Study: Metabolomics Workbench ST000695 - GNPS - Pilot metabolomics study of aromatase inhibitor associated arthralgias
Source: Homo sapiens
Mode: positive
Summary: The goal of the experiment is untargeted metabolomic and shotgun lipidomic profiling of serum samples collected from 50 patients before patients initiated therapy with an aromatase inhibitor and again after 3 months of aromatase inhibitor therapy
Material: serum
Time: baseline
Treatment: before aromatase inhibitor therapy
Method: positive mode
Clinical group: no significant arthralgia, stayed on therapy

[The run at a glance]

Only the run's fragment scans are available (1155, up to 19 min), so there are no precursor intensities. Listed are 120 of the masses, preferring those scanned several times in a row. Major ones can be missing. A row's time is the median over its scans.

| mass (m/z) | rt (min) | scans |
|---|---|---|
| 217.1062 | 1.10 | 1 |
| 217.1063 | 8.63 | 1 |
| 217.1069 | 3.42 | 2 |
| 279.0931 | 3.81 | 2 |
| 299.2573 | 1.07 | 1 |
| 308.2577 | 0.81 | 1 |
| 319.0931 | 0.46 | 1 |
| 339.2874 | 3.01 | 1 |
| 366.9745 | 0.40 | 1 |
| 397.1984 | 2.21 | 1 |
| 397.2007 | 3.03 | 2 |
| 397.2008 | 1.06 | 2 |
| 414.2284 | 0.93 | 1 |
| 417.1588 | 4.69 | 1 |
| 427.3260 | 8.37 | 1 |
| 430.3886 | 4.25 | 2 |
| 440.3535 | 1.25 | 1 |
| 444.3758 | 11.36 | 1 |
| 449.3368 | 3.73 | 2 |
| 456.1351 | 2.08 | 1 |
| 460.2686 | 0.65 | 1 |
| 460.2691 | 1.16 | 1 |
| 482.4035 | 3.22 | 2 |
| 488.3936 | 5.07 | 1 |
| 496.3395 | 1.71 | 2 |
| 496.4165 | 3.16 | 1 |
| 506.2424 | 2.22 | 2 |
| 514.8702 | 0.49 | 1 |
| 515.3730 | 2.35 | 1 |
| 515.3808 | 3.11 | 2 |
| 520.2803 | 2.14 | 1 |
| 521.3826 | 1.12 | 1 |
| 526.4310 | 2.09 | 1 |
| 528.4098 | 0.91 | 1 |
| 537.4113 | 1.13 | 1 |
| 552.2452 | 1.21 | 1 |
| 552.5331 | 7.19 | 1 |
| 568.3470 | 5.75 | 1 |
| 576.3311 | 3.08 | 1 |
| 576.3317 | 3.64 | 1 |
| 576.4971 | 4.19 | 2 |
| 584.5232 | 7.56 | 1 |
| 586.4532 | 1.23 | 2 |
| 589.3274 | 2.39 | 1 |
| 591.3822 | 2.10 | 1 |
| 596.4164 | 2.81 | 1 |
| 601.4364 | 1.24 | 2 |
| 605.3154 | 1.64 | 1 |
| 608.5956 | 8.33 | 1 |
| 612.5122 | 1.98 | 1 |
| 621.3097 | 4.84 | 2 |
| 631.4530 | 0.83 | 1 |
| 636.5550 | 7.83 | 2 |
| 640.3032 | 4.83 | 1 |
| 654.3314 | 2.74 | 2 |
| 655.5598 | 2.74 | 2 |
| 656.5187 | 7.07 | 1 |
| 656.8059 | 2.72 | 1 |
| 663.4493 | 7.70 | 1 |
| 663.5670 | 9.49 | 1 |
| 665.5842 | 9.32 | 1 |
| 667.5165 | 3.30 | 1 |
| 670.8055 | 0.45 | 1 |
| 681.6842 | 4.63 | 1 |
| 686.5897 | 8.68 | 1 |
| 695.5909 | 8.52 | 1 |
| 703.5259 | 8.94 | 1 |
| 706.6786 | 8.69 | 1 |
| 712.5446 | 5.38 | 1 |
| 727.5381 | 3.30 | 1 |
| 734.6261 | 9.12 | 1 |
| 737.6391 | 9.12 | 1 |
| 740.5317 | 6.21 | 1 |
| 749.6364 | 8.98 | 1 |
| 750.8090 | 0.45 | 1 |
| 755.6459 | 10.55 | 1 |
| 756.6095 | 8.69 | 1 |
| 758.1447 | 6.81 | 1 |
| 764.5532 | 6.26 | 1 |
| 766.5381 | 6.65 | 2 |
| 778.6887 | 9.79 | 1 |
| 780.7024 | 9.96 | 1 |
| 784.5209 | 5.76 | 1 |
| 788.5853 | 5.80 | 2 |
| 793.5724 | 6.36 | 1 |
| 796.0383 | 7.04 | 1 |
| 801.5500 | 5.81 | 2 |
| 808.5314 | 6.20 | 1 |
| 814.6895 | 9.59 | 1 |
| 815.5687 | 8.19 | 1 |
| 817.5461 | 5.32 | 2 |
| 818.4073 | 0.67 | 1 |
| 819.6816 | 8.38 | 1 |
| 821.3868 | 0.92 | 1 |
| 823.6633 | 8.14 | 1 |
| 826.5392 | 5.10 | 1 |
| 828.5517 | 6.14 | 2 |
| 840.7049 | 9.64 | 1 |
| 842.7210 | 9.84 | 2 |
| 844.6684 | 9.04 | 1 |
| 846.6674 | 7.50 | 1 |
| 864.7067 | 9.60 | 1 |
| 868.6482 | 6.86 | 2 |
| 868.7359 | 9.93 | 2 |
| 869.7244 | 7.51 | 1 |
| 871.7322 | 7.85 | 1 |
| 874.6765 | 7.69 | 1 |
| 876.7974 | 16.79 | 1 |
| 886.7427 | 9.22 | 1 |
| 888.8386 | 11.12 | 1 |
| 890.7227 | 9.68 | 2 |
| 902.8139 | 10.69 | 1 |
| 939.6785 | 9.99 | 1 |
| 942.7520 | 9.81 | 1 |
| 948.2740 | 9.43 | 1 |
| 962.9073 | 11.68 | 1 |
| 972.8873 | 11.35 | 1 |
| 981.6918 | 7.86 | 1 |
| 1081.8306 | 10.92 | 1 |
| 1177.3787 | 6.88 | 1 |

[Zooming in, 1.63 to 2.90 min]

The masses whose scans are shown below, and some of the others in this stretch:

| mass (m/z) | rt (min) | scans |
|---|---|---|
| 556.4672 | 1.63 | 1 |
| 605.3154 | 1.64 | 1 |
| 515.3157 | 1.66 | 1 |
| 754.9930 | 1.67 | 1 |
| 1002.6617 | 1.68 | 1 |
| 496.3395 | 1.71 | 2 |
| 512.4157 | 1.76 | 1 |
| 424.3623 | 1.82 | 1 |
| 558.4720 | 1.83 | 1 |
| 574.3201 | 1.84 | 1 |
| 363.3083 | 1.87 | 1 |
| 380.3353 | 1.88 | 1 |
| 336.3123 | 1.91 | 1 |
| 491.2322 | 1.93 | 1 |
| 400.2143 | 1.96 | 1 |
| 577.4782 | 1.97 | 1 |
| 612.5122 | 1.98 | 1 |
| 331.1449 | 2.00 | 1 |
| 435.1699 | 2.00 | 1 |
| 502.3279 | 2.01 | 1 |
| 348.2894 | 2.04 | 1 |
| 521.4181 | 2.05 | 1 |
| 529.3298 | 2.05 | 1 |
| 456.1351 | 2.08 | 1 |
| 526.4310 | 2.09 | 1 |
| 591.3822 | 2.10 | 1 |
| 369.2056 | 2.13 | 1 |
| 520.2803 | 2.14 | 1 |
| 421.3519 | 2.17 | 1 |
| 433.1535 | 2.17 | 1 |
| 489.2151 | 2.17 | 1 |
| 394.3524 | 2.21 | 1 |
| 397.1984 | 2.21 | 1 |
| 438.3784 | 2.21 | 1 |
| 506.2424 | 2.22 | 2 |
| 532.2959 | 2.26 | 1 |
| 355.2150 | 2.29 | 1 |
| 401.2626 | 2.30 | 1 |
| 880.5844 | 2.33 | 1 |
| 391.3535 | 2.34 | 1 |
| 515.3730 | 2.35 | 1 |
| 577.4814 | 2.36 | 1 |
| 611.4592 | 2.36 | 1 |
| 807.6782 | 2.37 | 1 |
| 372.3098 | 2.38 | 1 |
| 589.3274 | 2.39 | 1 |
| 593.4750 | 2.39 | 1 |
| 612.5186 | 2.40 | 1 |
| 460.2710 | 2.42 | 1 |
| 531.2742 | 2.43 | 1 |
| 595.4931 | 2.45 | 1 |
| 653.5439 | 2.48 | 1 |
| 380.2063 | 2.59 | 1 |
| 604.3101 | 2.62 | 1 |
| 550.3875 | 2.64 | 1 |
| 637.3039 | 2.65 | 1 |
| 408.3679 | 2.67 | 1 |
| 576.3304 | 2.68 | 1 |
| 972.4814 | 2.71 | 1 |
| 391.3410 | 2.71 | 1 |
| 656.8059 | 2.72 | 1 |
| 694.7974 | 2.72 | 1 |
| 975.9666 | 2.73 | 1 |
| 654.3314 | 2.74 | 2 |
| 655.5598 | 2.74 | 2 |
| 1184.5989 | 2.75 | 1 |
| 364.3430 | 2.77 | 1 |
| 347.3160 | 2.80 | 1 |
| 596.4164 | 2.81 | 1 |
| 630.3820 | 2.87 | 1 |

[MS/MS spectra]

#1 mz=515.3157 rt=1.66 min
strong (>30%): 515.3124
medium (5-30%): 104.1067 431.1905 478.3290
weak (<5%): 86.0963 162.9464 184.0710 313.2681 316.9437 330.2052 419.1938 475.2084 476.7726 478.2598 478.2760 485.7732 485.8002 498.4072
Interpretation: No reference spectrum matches. No formula scored well. Small ions: 104.1067 C5H14NO+, 86.0963 C5H12N+.

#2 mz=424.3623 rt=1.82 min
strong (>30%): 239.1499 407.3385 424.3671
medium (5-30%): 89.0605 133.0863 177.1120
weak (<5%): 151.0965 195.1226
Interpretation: Likely Laureth-5, CCCCCCCCCCCCOCCOCCOCCOCCOCCO or a close isomer (C22H46O6, [M+NH4]+). Likely class: Organooxygen compounds.
Assigned peaks:
239.1499 C10H23O6+
407.3385 C22H47O6+
424.3671 C22H50NO6+ precursor

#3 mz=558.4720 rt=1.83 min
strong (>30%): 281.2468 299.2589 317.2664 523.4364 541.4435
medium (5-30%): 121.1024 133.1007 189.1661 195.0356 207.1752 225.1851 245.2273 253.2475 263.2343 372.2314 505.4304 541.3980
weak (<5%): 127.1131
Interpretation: Best ion formula, uncertain: C32H64NO6+.
Assigned peaks:
121.1024 C9H13+
133.1007 C10H13+
207.1752 C14H23O+
225.1851 C14H25O2+
245.2273 C18H29+
281.2468 C18H33O2+
299.2589 C18H35O3+
523.4364 C32H59O5+
541.4435 C32H61O6+

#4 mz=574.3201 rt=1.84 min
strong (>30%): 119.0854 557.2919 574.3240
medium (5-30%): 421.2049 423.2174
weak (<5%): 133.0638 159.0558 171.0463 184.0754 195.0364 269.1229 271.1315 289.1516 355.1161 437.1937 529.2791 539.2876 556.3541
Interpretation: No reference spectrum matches. No formula scored well. Small ions: 119.0854 C9H11+.

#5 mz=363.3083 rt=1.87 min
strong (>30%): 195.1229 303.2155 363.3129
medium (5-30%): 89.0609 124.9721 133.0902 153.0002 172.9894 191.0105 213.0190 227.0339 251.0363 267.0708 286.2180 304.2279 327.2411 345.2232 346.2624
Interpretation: The ion is C20H43O5+. This scan alone may not settle the call.

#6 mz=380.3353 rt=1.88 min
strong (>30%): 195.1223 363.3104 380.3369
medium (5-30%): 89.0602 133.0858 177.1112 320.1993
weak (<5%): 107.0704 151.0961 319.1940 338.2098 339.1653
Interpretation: Likely 3,6,9,12-Tetraoxatetracosan-1-ol, CCCCCCCCCCCCOCCOCCOCCOCCO or a close isomer (C20H42O5, [M+NH4]+). Likely class: Organooxygen compounds.
Assigned peaks:
151.0961 C6H15O4+
195.1223 C8H19O5+
363.3104 C20H43O5+
380.3369 C20H46NO5+ precursor

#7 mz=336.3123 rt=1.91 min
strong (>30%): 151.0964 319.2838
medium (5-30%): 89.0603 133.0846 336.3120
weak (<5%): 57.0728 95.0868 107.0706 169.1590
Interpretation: Tentatively Triethylene Glycol Monododecyl Ether, CCCCCCCCCCCCOCCOCCOCCO or a related isomer (C18H38O4, [M+NH4]+). This scan alone may not settle the call.
Assigned peaks:
151.0964 C6H15O4+
319.2838 C18H39O4+
336.3120 C18H42NO4+ precursor
Possible structures for C18H38O4 [M+NH4]+ (probability):
0.45 Triethylene Glycol Monododecyl Ether, CCCCCCCCCCCCOCCOCCOCCO
0.04 2-[2-[2-(10-methylundecoxy)ethoxy]ethoxy]ethanol, CC(C)CCCCCCCCCOCCOCCOCCO
0.03 2-[2-[2-(3-methylundecoxy)ethoxy]ethoxy]ethanol, CCCCCCCCC(C)CCOCCOCCOCCO
0.03 2-[2-[2-(9-methylundecoxy)ethoxy]ethoxy]ethanol, CCC(C)CCCCCCCCOCCOCCOCCO
0.45 something else

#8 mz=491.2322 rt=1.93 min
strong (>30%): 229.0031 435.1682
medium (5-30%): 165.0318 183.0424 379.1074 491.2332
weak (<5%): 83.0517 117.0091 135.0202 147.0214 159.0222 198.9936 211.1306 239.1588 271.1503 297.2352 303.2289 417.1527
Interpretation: Best ion formula, uncertain: C23H41O7P2+. Likely class: Benzene and substituted derivatives.
Assigned peaks:
147.0214 C5H8O3P+
165.0318 C5H10O4P+
229.0031 C5H11O6P2+
379.1074 C15H25O7P2+
435.1682 C19H33O7P2+
491.2332 C23H41O7P2+ precursor

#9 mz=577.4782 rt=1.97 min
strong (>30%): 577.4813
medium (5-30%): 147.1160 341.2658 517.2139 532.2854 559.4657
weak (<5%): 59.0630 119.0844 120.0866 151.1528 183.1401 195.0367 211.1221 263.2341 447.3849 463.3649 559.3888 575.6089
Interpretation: Best ion formula, uncertain: C36H65O5+. This scan alone may not settle the call.

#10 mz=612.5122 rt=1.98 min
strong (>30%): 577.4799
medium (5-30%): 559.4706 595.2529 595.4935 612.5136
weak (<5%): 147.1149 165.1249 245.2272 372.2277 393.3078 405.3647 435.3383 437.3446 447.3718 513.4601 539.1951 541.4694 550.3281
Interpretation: C36H70NO6+; most likely C36H66O6 as [M+NH4]+. No structure assigned.
Assigned peaks:
559.4706 C36H63O4+
577.4799 C36H65O5+
595.4935 C36H67O6+
612.5136 C36H70NO6+ precursor

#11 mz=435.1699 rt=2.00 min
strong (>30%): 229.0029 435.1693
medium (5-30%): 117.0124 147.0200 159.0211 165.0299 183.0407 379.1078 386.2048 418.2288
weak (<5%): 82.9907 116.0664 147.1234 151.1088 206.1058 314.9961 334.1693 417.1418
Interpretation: C19H33O7P2+; most likely C19H32O7P2 as [M+H]+. No structure assigned. This scan alone may not settle the call.
Assigned peaks:
147.0200 C5H8O3P+
159.0211 C6H8O3P+
229.0029 C5H11O6P2+
379.1078 C15H25O7P2+
435.1693 C19H33O7P2+ precursor
Possible structures for C19H32O7P2 [M+H]+ (probability):
0.13 CC(C)(C)c1ccc(OP2OCC(CO)(COP(O)O)CO2)c(C(C)(C)C)c1 (in silico)
0.87 something else

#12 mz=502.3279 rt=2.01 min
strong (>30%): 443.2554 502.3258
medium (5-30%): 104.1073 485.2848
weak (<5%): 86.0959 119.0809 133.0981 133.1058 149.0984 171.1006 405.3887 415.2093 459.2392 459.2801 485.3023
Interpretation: A weak lead: LPC O-16:1, C24H50NO6P, [M+Na]+. This scan alone may not settle the call.
Assigned peaks:
104.1073 C5H14NO+
443.2554 C21H41NaO6P+
502.3258 C24H50NNaO6P+ precursor

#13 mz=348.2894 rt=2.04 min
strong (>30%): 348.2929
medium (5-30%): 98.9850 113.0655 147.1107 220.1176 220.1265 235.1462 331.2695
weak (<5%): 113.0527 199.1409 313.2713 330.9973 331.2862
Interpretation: Best ion formula, uncertain: C22H38NO2+.

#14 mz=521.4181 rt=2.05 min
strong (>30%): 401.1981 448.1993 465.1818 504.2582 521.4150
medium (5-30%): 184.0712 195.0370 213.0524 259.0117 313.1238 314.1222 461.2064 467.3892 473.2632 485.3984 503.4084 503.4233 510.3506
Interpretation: Best ion formula, uncertain: C32H57O5+. Much of the strong signal is not assigned to this ion.

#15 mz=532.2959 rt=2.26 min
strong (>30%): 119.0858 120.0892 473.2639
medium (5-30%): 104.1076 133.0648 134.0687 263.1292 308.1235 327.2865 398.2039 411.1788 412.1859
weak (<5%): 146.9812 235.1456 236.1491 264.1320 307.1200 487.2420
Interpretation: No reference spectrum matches. No formula scored well. Small ions: 119.0858 C9H11+, 104.1076 C5H14NO+.

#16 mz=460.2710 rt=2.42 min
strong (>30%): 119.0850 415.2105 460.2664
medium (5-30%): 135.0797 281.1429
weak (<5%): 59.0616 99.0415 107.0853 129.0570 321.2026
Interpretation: Best ion formula, uncertain: C26H38NO6+.
Assigned peaks:
119.0850 C9H11+
135.0797 C9H11O+
281.1429 C18H19NO2+•
415.2105 C24H31O6+
460.2664 C26H38NO6+ precursor

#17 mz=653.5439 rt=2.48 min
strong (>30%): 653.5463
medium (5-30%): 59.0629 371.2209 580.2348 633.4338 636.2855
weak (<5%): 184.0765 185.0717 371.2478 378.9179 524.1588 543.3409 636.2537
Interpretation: Best ion formula, uncertain: C38H73N2O6+. Another ion of the same compound would help confirm this.

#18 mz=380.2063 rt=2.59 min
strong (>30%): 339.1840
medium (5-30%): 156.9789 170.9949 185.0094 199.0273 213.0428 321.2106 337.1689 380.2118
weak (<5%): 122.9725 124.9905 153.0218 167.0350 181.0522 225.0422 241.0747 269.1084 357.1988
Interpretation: Likely iron adduct ion: FeC16H38NO5+.

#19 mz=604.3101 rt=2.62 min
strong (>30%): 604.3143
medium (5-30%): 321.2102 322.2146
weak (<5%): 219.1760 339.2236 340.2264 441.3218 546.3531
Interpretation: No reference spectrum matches. Candidate ion formulas, none certain: C32H46NO10+ 0.21.

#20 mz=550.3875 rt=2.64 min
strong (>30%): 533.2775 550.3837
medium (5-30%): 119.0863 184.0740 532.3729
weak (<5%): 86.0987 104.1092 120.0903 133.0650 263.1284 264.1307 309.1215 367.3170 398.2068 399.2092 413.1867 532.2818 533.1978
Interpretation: The ion is C28H57NO7P+.

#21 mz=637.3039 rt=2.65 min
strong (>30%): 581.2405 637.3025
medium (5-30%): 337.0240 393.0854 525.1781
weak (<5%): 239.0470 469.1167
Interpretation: Best ion formula, uncertain: C33H51O8P2+. Another ion of the same compound would help confirm this.
Assigned peaks:
337.0240 C11H15O8P2+
393.0854 C15H23O8P2+
469.1167 C21H27O8P2+
525.1781 C25H35O8P2+
581.2405 C29H43O8P2+
637.3025 C33H51O8P2+ precursor

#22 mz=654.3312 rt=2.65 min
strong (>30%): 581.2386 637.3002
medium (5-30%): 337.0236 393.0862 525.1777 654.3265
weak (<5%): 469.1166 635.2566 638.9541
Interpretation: Best ion formula, uncertain: C33H54NO8P2+. This scan alone may not settle the call.

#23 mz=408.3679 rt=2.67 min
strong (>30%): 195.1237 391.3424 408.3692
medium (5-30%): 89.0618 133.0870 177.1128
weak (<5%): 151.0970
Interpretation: Tentatively 2-[2-[2-(2-tetradecoxyethoxy)ethoxy]ethoxy]ethanol, CCCCCCCCCCCCCCOCCOCCOCCOCCO or a related isomer (C22H46O5, [M+NH4]+). Likely class: Organooxygen compounds.
Assigned peaks:
195.1237 C8H19O5+
391.3424 C22H47O5+
408.3692 C22H50NO5+ precursor

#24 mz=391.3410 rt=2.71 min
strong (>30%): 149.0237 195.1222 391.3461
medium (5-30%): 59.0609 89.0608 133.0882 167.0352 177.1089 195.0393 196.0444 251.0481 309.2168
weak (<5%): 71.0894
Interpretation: Elutes with scan 23, and the two masses fit one molecule, C22H46O5, as [M+NH4]+ there and [M+H]+ here. Without that clue: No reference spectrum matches. No formula scored well. Small ions: 89.0608 C4H9O2+, 59.0609 C2H7N2+.

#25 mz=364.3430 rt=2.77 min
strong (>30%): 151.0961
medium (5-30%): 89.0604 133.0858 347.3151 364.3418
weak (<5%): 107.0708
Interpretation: Likely 2-[2-(2-tetradecoxyethoxy)ethoxy]ethanol, CCCCCCCCCCCCCCOCCOCCOCCO or a close isomer (C20H42O4, [M+NH4]+). Likely class: Organooxygen compounds.
Assigned peaks:
151.0961 C6H15O4+
347.3151 C20H43O4+
364.3418 C20H46NO4+ precursor

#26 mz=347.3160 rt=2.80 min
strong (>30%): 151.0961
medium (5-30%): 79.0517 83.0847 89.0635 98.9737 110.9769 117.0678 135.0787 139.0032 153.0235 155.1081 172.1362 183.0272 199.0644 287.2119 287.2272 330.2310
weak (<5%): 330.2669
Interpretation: Appears at about the same time as scan 25, and the two masses fit one molecule, C20H42O4, as [M+NH4]+ there and [M+H]+ here. So this ion is probably C20H43O4+.

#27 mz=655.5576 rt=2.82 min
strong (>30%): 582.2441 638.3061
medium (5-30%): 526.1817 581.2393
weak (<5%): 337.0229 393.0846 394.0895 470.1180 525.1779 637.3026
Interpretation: Best ion formula, uncertain: C38H75N2O6+. Another ion of the same compound would help confirm this. Much of the strong signal is not assigned to this ion.

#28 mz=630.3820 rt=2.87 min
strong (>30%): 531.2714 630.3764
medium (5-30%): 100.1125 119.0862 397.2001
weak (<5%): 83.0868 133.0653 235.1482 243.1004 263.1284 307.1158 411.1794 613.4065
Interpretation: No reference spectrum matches. No formula scored well. Small ions: 119.0862 C9H11+, 100.1125 C6H14N+.

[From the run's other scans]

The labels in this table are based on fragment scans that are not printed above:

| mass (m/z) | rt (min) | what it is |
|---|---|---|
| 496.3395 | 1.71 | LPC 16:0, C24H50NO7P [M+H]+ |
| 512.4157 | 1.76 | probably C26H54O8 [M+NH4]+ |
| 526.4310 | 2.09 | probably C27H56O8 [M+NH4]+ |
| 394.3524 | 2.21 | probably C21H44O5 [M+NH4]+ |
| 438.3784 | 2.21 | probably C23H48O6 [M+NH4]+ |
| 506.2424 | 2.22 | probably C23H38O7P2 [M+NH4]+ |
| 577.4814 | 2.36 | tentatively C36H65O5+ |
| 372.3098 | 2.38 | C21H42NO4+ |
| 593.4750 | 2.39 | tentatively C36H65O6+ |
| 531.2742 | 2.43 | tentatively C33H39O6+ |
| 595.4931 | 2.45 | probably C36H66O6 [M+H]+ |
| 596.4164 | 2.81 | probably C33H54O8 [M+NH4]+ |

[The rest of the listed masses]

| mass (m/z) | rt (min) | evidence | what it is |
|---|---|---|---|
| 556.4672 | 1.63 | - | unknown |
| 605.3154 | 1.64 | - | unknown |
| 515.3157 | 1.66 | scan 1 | unknown |
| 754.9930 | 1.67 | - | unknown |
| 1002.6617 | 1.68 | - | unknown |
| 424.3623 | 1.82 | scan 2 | likely Laureth-5 or an isomer, C22H46O6 [M+NH4]+, usually a lab contaminant |
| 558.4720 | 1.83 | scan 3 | tentatively C32H64NO6+ |
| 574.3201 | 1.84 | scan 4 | unknown |
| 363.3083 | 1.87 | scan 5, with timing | probably [M+H]+ of the molecule that gives 380.3353 (likely 3,6,9,12-Tetraoxatetracosan-1-ol or an isomer), usually a lab contaminant |
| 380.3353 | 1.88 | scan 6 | likely 3,6,9,12-Tetraoxatetracosan-1-ol or an isomer, C20H42O5 [M+NH4]+, usually a lab contaminant |
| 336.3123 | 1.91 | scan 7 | tentatively Triethylene Glycol Monododecyl Ether or an isomer, C18H38O4 [M+NH4]+, usually a lab contaminant |
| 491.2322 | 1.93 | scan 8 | tentatively C23H41O7P2+ |
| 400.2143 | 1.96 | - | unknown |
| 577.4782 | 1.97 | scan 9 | tentatively C36H65O5+ |
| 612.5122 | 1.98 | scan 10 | probably C36H66O6 [M+NH4]+ |
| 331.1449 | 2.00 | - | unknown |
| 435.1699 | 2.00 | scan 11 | probably C19H32O7P2 [M+H]+ |
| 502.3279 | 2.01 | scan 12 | tentatively LPC O-16:1, C24H50NO6P [M+Na]+ |
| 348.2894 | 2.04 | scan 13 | tentatively C22H38NO2+ |
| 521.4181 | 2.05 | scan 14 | tentatively C32H57O5+ (the spectrum may be mixed) |
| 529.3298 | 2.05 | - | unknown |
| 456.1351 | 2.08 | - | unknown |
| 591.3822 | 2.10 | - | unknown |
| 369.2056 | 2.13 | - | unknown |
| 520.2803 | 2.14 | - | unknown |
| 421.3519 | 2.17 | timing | probably [M+H]+ of the molecule that gives 438.3784 (C23H48O6) |
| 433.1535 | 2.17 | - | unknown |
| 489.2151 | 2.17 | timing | probably [M+H]+ of the molecule that gives 506.2424 (C23H38O7P2) |
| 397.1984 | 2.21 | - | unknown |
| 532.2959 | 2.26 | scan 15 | unknown |
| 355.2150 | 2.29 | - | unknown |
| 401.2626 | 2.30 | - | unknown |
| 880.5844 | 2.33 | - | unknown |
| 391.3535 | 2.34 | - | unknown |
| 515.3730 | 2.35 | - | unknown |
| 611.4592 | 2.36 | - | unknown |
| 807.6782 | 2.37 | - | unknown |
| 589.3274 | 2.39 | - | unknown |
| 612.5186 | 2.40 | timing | probably [M+NH4]+ of the molecule that gives 595.4931 (C36H66O6) |
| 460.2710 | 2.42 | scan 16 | tentatively C26H38NO6+ |
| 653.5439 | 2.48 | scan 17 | tentatively C38H73N2O6+ |
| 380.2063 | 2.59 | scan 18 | probably an iron adduct ion |
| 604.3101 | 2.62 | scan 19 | unknown |
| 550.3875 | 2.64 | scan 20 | probably C28H57NO7P+ |
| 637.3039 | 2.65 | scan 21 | tentatively C33H51O8P2+ |
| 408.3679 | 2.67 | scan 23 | tentatively 2-[2-[2-(2-tetradecoxyethoxy)ethoxy]ethoxy]ethanol or an isomer, C22H46O5 [M+NH4]+, usually a lab contaminant |
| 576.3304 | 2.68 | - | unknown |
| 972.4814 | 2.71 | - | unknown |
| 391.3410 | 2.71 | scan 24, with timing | probably [M+H]+ of the molecule that gives 408.3679 (C22H46O5), usually a lab contaminant |
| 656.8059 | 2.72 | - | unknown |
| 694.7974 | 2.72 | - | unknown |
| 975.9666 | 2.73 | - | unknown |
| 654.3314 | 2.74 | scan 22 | tentatively C33H54NO8P2+ |
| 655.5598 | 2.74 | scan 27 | tentatively C38H75N2O6+ (the spectrum may be mixed) |
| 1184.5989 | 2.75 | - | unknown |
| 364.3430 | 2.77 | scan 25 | likely 2-[2-(2-tetradecoxyethoxy)ethoxy]ethanol or an isomer, C20H42O4 [M+NH4]+, usually a lab contaminant |
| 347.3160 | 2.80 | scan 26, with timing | probably [M+H]+ of the molecule that gives 364.3430 (likely 2-[2-(2-tetradecoxyethoxy)ethoxy]ethanol or an isomer), usually a lab contaminant |
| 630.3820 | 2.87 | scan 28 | unknown |

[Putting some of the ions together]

- At 1.88 min, 2 masses probably come from one molecule, likely 3,6,9,12-Tetraoxatetracosan-1-ol or an isomer (C20H42O5), usually a lab contaminant: 380.3353 [M+NH4]+ and 363.3083 [M+H]+.
- At 2.21 min, 2 masses probably come from one molecule, C23H48O6: 438.3784 [M+NH4]+ and 421.3519 [M+H]+.
- At 2.22 min, 2 masses probably come from one molecule, C23H38O7P2: 506.2424 [M+NH4]+ and 489.2151 [M+H]+.
- At 2.45 min, 2 masses probably come from one molecule, C36H66O6: 595.4931 [M+H]+ and 612.5186 [M+NH4]+.
- At 2.67 min, 2 masses probably come from one molecule, tentatively 2-[2-[2-(2-tetradecoxyethoxy)ethoxy]ethoxy]ethanol or an isomer (C22H46O5), usually a lab contaminant: 408.3679 [M+NH4]+ and 391.3410 [M+H]+.
- At 2.77 min, 2 masses probably come from one molecule, likely 2-[2-(2-tetradecoxyethoxy)ethoxy]ethanol or an isomer (C20H42O4), usually a lab contaminant: 364.3430 [M+NH4]+ and 347.3160 [M+H]+.